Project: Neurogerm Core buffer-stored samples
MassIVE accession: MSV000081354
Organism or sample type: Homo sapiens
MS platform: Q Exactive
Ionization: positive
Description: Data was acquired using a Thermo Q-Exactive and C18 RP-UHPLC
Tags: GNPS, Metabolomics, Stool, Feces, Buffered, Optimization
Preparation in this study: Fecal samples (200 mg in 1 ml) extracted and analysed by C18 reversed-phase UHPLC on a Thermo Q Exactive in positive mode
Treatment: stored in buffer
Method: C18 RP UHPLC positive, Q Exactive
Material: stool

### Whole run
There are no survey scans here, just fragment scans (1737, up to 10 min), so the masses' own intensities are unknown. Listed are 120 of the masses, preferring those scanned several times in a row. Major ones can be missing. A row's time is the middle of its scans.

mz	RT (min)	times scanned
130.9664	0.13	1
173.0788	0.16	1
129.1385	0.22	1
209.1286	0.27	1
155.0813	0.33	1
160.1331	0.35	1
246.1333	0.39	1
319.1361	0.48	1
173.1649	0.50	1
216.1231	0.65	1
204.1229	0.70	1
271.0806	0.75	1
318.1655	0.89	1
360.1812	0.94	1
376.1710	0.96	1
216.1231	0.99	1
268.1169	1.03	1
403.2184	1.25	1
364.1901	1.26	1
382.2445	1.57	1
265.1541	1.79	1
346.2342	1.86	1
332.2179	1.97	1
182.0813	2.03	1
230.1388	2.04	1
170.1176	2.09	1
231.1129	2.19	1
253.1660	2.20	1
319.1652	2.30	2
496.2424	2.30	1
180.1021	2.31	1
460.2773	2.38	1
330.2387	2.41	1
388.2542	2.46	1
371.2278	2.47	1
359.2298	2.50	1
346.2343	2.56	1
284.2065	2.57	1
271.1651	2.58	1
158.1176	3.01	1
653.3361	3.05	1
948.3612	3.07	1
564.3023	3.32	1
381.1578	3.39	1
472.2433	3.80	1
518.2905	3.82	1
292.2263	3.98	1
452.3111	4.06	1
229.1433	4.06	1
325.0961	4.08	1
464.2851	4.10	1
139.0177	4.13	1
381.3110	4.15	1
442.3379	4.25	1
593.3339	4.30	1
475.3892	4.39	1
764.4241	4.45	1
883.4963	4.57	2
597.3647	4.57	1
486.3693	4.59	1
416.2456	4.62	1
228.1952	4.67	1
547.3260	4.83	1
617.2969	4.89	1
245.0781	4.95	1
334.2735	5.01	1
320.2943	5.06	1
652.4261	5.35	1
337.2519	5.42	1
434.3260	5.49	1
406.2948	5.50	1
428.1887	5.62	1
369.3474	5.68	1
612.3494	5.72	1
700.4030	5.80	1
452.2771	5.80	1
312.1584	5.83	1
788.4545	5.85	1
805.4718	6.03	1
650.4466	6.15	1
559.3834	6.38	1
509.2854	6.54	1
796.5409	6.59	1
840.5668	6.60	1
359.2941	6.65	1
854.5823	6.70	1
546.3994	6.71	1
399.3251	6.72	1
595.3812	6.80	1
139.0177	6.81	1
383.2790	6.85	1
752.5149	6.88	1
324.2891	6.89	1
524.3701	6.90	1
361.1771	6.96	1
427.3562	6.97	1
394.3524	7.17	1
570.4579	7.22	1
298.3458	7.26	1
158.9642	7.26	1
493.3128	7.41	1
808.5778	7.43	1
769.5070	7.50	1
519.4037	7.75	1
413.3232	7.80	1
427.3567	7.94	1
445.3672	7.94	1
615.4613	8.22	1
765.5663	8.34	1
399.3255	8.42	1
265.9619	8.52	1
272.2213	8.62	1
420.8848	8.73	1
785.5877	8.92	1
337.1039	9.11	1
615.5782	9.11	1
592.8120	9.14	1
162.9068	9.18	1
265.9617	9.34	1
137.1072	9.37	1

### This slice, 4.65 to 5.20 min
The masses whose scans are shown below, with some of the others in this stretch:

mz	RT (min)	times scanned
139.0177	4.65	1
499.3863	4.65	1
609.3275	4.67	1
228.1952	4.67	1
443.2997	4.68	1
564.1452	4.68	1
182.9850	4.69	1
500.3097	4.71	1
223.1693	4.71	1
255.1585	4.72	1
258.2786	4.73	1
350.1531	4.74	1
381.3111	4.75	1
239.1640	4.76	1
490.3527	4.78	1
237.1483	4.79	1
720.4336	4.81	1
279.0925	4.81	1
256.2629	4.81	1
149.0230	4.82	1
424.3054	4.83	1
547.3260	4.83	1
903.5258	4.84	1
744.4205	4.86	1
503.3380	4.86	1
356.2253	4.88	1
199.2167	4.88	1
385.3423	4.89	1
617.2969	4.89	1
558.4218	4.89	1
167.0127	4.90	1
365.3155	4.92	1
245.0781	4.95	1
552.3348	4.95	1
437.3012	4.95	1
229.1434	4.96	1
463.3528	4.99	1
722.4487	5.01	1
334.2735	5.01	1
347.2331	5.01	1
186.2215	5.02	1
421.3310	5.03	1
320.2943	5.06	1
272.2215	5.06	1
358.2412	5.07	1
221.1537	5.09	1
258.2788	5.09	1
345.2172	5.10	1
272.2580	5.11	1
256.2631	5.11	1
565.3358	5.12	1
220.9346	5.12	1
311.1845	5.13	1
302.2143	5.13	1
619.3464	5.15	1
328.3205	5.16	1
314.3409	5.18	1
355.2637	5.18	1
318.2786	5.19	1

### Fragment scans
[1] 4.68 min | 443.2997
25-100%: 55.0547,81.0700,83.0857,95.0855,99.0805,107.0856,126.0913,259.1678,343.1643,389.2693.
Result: Tentative composition C24H43O7+.
Peaks: 55.0547 C4H7+; 81.0700 C6H9+; 83.0857 C6H11+; 95.0855 C7H11+; 99.0805 C6H11O+; 107.0856 C8H11+; 389.2693 C24H37O4+ loss of 3 H2O

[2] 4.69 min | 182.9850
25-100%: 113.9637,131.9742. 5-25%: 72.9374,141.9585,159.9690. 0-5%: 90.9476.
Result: Likely inorganic or metal-containing ion.

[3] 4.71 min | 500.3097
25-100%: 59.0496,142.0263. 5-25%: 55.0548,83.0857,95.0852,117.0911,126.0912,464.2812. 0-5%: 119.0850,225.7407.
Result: Fragments with one fitting formula: 126.0912 C7H12NO+, 117.0911 C6H13O2+, 95.0852 C7H11+, 83.0857 C6H11+, 59.0496 C3H7O+, 55.0548 C4H7+.

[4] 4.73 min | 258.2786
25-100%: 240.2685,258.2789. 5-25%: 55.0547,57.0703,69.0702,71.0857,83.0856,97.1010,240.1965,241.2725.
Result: C16H36NO+; most likely C16H35NO as [M+H]+. No structure assigned.
Peaks: 55.0547 C4H7+; 57.0703 C4H9+; 69.0702 C5H9+; 71.0857 C5H11+; 83.0856 C6H11+; 97.1010 C7H13+; 240.2685 C16H34N+ loss of H2O; 258.2789 C16H36NO+ precursor
Possible structures for C16H35NO [M+H]+ (probability): 1-aminohexadecan-2-ol, CCCCCCCCCCCCCCC(O)CN: 0.22; CCCCCCCCCCCCC(O)CCCN (in silico): 0.03; none of these: 0.75

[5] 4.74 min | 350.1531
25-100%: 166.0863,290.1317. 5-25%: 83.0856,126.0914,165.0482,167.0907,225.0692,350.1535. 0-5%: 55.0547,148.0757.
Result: Neutral losses: C2H4O2 to 290.1317. Candidate ion formulas, none certain: C17H24N3O3S+, score 0.72. The first would be C17H23N3O3S as [M+H]+. Under C17H24N3O3S+: fragments: 290.1317 C15H20N3OS+, 225.0692 C10H13N2O2S+, 166.0863 C9H12NO2+, 165.0482 C8H9N2S+, 148.0757 C9H10NO+, 126.0914 C7H12NO+, 83.0856 C6H11+, 55.0547 C4H7+.

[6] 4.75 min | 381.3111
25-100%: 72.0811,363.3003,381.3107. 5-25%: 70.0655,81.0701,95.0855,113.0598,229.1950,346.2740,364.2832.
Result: Composition C22H41N2O3+; not identified further.
Peaks: 70.0655 C4H8N+; 72.0811 C4H10N+; 81.0701 C6H9+; 95.0855 C7H11+; 113.0598 C6H9O2+; 346.2740 C22H36NO2+ loss of H2O + NH3; 363.3003 C22H39N2O2+ loss of H2O; 364.2832 C22H38NO3+ loss of NH3; 381.3107 C22H41N2O3+ precursor

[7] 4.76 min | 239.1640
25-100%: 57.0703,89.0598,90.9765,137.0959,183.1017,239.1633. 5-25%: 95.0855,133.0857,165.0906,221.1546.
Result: Composition C14H23O3+; not identified further.
Peaks: 57.0703 C4H9+; 95.0855 C7H11+; 137.0959 C9H13O+; 165.0906 C10H13O2+ loss of C4H10O; 183.1017 C10H15O3+ loss of C4H8; 221.1546 C14H21O2+ loss of H2O; 239.1633 C14H23O3+ precursor

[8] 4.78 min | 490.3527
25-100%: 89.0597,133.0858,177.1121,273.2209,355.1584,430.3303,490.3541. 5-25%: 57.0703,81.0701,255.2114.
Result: Tentative composition C29H48NO5+.
Peaks: 57.0703 C4H9+; 81.0701 C6H9+; 255.2114 C19H27+; 273.2209 C19H29O+; 430.3303 C27H44NO3+ loss of C2H4O2; 490.3541 C29H48NO5+ precursor

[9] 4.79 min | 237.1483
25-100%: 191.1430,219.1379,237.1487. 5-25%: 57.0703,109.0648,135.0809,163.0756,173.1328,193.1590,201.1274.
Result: C14H21O3+; most likely C14H20O3 as [M+H]+. No structure assigned.
Peaks: 57.0703 C4H9+; 109.0648 C7H9O+; 135.0809 C9H11O+; 163.0756 C10H11O2+ loss of C4H10O; 173.1328 C13H17+ loss of CH2O2 + H2O; 191.1430 C13H19O+ loss of CH2O2; 193.1590 C13H21O+ loss of CO2; 201.1274 C14H17O+ loss of 2 H2O; 219.1379 C14H19O2+ loss of H2O; 237.1487 C14H21O3+ precursor

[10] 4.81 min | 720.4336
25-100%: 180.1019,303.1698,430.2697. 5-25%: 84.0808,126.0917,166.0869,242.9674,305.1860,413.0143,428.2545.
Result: Tentative composition C40H58N5O7+.
Peaks: 84.0808 C5H10N+; 126.0917 C7H12NO+; 166.0869 C9H12NO2+; 180.1019 C10H14NO2+; 303.1698 C17H23N2O3+; 305.1860 C17H25N2O3+; 428.2545 C24H34N3O4+; 430.2697 C24H36N3O4+

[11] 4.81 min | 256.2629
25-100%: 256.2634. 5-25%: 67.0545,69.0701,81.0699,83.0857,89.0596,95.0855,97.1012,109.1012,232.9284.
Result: Composition C16H34NO+; not identified further.
Peaks: 67.0545 C5H7+; 69.0701 C5H9+; 81.0699 C6H9+; 83.0857 C6H11+; 95.0855 C7H11+; 97.1012 C7H13+; 109.1012 C8H13+; 256.2634 C16H34NO+ precursor

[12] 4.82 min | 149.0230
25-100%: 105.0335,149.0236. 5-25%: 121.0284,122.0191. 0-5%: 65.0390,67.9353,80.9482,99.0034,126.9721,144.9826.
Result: Composition C8H5O3+; not identified further.
Peaks: 65.0390 C5H5+ loss of C3O3; 105.0335 C7H5O+ loss of CO2; 121.0284 C7H5O2+ loss of CO; 149.0236 C8H5O3+ precursor

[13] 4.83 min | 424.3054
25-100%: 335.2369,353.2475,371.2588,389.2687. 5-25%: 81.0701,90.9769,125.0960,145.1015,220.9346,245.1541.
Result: C24H42NO5+; most likely C24H38O5 as [M+NH4]+. No structure assigned. Class: Steroids and steroid derivatives.
Peaks: 81.0701 C6H9+; 125.0960 C8H13O+; 145.1015 C11H13+; 335.2369 C24H31O+; 353.2475 C24H33O2+; 371.2588 C24H35O3+ loss of 2 H2O + NH3; 389.2687 C24H37O4+ loss of H2O + NH3

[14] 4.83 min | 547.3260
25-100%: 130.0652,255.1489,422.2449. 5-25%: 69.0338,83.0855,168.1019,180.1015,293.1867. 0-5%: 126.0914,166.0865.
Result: Tentative composition C32H43N4O4+. A better scan would help confirm this.
Peaks: 69.0338 C4H5O+; 83.0855 C6H11+; 126.0914 C7H12NO+; 130.0652 C9H8N+; 166.0865 C9H12NO2+; 168.1019 C9H14NO2+; 180.1015 C10H14NO2+; 255.1489 C16H19N2O+; 293.1867 C16H25N2O3+; 422.2449 C25H32N3O3+

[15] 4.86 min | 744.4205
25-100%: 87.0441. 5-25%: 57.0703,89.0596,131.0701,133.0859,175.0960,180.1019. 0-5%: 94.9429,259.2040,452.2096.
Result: Fragments with one fitting formula: 133.0859 C6H13O3+, 89.0596 C4H9O2+, 87.0441 C4H7O2+, 57.0703 C4H9+.

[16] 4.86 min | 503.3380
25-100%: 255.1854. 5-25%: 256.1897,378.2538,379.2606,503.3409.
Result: Candidate ion formulas, none certain: C31H43N4O2+, score 0.14.

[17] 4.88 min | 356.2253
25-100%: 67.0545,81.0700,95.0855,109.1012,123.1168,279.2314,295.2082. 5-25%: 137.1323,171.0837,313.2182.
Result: Composition C19H34NO3S+; not identified further.
Peaks: 67.0545 C5H7+; 81.0700 C6H9+; 95.0855 C7H11+; 109.1012 C8H13+; 123.1168 C9H15+; 137.1323 C10H17+; 171.0837 C9H15OS+; 279.2314 C18H31O2+ loss of CH3NOS; 295.2082 C18H31OS+ loss of CH3NO2; 313.2182 C18H33O2S+ loss of HNCO

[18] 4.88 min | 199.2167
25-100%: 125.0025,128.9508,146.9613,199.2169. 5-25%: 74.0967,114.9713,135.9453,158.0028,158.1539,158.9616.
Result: Fragments with one fitting formula: 74.0967 C4H12N+.

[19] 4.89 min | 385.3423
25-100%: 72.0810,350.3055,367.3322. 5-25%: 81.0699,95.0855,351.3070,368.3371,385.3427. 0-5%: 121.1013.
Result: C22H45N2O3+; most likely C22H44N2O3 as [M+H]+. No structure assigned.
Peaks: 72.0810 C4H10N+; 81.0699 C6H9+; 95.0855 C7H11+; 350.3055 C22H40NO2+ loss of H2O + NH3; 367.3322 C22H43N2O2+ loss of H2O; 385.3427 C22H45N2O3+ precursor

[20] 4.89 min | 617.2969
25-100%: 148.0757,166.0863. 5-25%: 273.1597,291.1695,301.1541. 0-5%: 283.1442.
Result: Tentative composition C34H41N4O7+. Another ion of the same compound would help confirm this.
Peaks: 148.0757 C9H10NO+; 166.0863 C9H12NO2+; 273.1597 C16H21N2O2+; 283.1442 C17H19N2O2+; 291.1695 C16H23N2O3+; 301.1541 C17H21N2O3+

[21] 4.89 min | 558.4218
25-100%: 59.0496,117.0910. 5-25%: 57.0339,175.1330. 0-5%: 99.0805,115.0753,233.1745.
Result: C27H56O10, seen as [M+NH4]+; assigned to PPG (9), CC(O)COC(C)COC(C)COC(C)COC(C)COC(C)COC(C)COC(C)COC(C)CO. Class: Organooxygen compounds.
Peaks: 57.0339 C3H5O+; 59.0496 C3H7O+; 115.0753 C6H11O2+; 117.0910 C6H13O2+; 175.1330 C9H19O3+
Possible structures for C27H56O10 [M+NH4]+ (probability): PPG (9), CC(O)COC(C)COC(C)COC(C)COC(C)COC(C)COC(C)COC(C)COC(C)CO: 0.97; none of these: 0.03

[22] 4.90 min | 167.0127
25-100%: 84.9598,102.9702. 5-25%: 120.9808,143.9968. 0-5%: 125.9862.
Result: Likely inorganic or metal-containing ion.

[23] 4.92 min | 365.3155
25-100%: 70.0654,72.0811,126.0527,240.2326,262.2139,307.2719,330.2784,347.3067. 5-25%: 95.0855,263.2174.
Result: Tentative composition C22H41N2O2+. Another ion of the same compound would help confirm this.
Peaks: 70.0654 C4H8N+; 72.0811 C4H10N+; 95.0855 C7H11+; 240.2326 C15H30NO+; 330.2784 C22H36NO+ loss of H2O + NH3; 347.3067 C22H39N2O+ loss of H2O

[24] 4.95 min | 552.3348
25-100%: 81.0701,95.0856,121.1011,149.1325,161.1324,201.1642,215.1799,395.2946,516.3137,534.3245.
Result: Composition C30H50NO6S+; not identified further. Class: Steroids and steroid derivatives.
Peaks: 81.0701 C6H9+; 95.0856 C7H11+; 121.1011 C9H13+; 149.1325 C11H17+; 161.1324 C12H17+; 201.1642 C15H21+; 215.1799 C16H23+; 395.2946 C27H39O2+; 516.3137 C30H46NO4S+ loss of 2 H2O; 534.3245 C30H48NO5S+ loss of H2O

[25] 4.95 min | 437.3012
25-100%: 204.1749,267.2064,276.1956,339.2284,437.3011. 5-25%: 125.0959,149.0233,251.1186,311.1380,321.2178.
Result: Tentative composition C24H41N2O5+.
Peaks: 125.0959 C8H13O+; 149.0233 C8H5O3+; 204.1749 C14H22N+; 267.2064 C15H27N2O2+; 276.1956 C17H26NO2+; 321.2178 C18H29N2O3+; 339.2284 C18H31N2O4+ loss of C6H10O; 437.3011 C24H41N2O5+ precursor

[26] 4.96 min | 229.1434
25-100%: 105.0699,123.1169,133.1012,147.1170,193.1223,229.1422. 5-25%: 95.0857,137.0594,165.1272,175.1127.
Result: C12H21O4+; most likely C12H20O4 as [M+H]+. No structure assigned.
Peaks: 95.0857 C7H11+; 105.0699 C8H9+; 123.1169 C9H15+; 133.1012 C10H13+; 147.1170 C11H15+; 165.1272 C11H17O+ loss of CH2O2 + H2O; 175.1127 C12H15O+ loss of 3 H2O; 193.1223 C12H17O2+ loss of 2 H2O; 229.1422 C12H21O4+ precursor

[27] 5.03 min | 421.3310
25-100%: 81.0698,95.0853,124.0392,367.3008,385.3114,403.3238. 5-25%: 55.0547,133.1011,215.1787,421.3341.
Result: Composition C26H45O4+; not identified further.
Peaks: 55.0547 C4H7+; 81.0698 C6H9+; 95.0853 C7H11+; 133.1011 C10H13+; 215.1787 C16H23+; 367.3008 C26H39O+ loss of 3 H2O; 385.3114 C26H41O2+ loss of 2 H2O; 421.3341 C26H45O4+ precursor

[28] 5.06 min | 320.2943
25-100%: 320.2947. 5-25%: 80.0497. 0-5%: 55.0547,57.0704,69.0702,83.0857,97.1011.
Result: C21H38NO+; most likely C21H38NO as [M]+. No structure assigned. Class: Pyridines and derivatives.
Peaks: 55.0547 C4H7+; 69.0702 C5H9+; 80.0497 C5H6N+; 83.0857 C6H11+; 97.1011 C7H13+; 320.2947 C21H38NO+ precursor
Possible structures for C21H38NO [M]+ (probability): 16-pyridin-1-ium-1-ylhexadecan-1-ol, OCCCCCCCCCCCCCCCC[n+]1ccccc1: 0.16; none of these: 0.84

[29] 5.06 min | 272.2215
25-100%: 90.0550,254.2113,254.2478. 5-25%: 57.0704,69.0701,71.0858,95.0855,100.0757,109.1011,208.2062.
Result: C15H30NO3+; most likely C15H29NO3 as [M+H]+. No structure assigned.
Peaks: 57.0704 C4H9+; 69.0701 C5H9+; 71.0858 C5H11+; 90.0550 C3H8NO2+; 95.0855 C7H11+; 100.0757 C5H10NO+; 109.1011 C8H13+; 208.2062 C14H26N+ loss of CH2O2 + H2O; 254.2113 C15H28NO2+ loss of H2O

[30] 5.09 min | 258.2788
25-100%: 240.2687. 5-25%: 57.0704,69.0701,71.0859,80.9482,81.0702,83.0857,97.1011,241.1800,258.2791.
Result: C16H36NO+; most likely C16H35NO as [M+H]+. No structure assigned.
Peaks: 57.0704 C4H9+; 69.0701 C5H9+; 71.0859 C5H11+; 81.0702 C6H9+; 83.0857 C6H11+; 97.1011 C7H13+; 240.2687 C16H34N+ loss of H2O; 258.2791 C16H36NO+ precursor
Possible structures for C16H35NO [M+H]+ (probability): 1-aminohexadecan-2-ol, CCCCCCCCCCCCCCC(O)CN: 0.22; CCCCCCCCCCCCC(O)CCCN (in silico): 0.03; none of these: 0.75

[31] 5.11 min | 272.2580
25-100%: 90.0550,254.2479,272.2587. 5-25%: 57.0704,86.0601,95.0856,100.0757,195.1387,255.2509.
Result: C16H34NO2+; most likely C16H33NO2 as [M+H]+. No structure assigned.
Peaks: 57.0704 C4H9+; 86.0601 C4H8NO+; 90.0550 C3H8NO2+; 95.0856 C7H11+; 100.0757 C5H10NO+; 254.2479 C16H32NO+ loss of H2O; 272.2587 C16H34NO2+ precursor
Possible structures for C16H33NO2 [M+H]+ (probability): CCCCCCCCCCCCN1CCOC(O)C1 (in silico): 0.11; none of these: 0.89

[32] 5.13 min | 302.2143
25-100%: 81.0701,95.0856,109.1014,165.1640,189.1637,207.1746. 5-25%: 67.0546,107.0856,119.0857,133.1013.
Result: Tentative composition C16H32NO2S+.
Peaks: 67.0546 C5H7+; 81.0701 C6H9+; 95.0856 C7H11+; 107.0856 C8H11+; 109.1014 C8H13+; 119.0857 C9H11+; 133.1013 C10H13+; 165.1640 C12H21+; 189.1637 C14H21+; 207.1746 C14H23O+

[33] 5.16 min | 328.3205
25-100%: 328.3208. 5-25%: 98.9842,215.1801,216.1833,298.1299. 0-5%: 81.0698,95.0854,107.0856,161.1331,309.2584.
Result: Fragments with one fitting formula: 107.0856 C8H11+, 95.0854 C7H11+, 81.0698 C6H9+.

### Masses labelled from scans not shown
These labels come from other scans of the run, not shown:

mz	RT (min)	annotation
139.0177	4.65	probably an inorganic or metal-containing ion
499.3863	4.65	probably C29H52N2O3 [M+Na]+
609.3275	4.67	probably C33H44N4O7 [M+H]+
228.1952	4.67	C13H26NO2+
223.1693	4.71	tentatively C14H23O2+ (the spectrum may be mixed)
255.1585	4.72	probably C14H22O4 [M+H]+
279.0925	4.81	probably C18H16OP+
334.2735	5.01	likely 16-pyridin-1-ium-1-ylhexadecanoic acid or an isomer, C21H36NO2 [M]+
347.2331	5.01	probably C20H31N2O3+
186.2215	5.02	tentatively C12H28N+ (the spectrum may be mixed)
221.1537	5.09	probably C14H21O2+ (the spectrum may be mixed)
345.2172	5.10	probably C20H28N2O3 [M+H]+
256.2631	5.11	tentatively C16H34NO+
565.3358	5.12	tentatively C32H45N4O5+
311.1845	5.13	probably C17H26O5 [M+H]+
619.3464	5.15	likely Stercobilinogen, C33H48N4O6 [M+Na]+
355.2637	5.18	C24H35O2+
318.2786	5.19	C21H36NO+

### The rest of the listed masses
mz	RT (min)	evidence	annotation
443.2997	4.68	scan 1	tentatively C24H43O7+
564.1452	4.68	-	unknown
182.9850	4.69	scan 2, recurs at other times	probably an inorganic or metal-containing ion (perhaps background, or a peak's tail)
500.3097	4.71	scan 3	unknown
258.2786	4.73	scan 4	probably C16H35NO [M+H]+
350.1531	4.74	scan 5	unknown
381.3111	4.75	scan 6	C22H41N2O3+
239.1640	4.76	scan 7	C14H23O3+
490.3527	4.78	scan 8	tentatively C29H48NO5+
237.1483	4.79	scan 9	probably C14H20O3 [M+H]+
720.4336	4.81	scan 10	tentatively C40H58N5O7+
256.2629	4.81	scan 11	C16H34NO+
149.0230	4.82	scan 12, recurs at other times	C8H5O3+ (perhaps background, or a peak's tail)
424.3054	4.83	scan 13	probably C24H38O5 [M+NH4]+
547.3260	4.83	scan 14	tentatively C32H43N4O4+
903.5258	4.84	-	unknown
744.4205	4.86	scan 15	unknown
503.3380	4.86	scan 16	unknown
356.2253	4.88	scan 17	C19H34NO3S+
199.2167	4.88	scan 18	unknown
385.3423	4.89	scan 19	probably C22H44N2O3 [M+H]+
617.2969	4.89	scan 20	tentatively C34H41N4O7+
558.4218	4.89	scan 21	PPG (9), C27H56O10 [M+NH4]+, usually a lab contaminant
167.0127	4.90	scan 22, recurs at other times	probably an inorganic or metal-containing ion (perhaps background, or a peak's tail)
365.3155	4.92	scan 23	tentatively C22H41N2O2+
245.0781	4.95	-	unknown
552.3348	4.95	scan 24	C30H50NO6S+
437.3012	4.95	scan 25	tentatively C24H41N2O5+
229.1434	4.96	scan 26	probably C12H20O4 [M+H]+
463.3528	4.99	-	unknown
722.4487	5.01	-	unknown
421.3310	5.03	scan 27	C26H45O4+
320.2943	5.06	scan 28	probably C21H38NO [M]+
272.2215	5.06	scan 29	probably C15H29NO3 [M+H]+
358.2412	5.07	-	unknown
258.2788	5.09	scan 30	probably C16H35NO [M+H]+
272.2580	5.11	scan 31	probably C16H33NO2 [M+H]+
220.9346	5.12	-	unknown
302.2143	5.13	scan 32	tentatively C16H32NO2S+
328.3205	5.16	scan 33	unknown
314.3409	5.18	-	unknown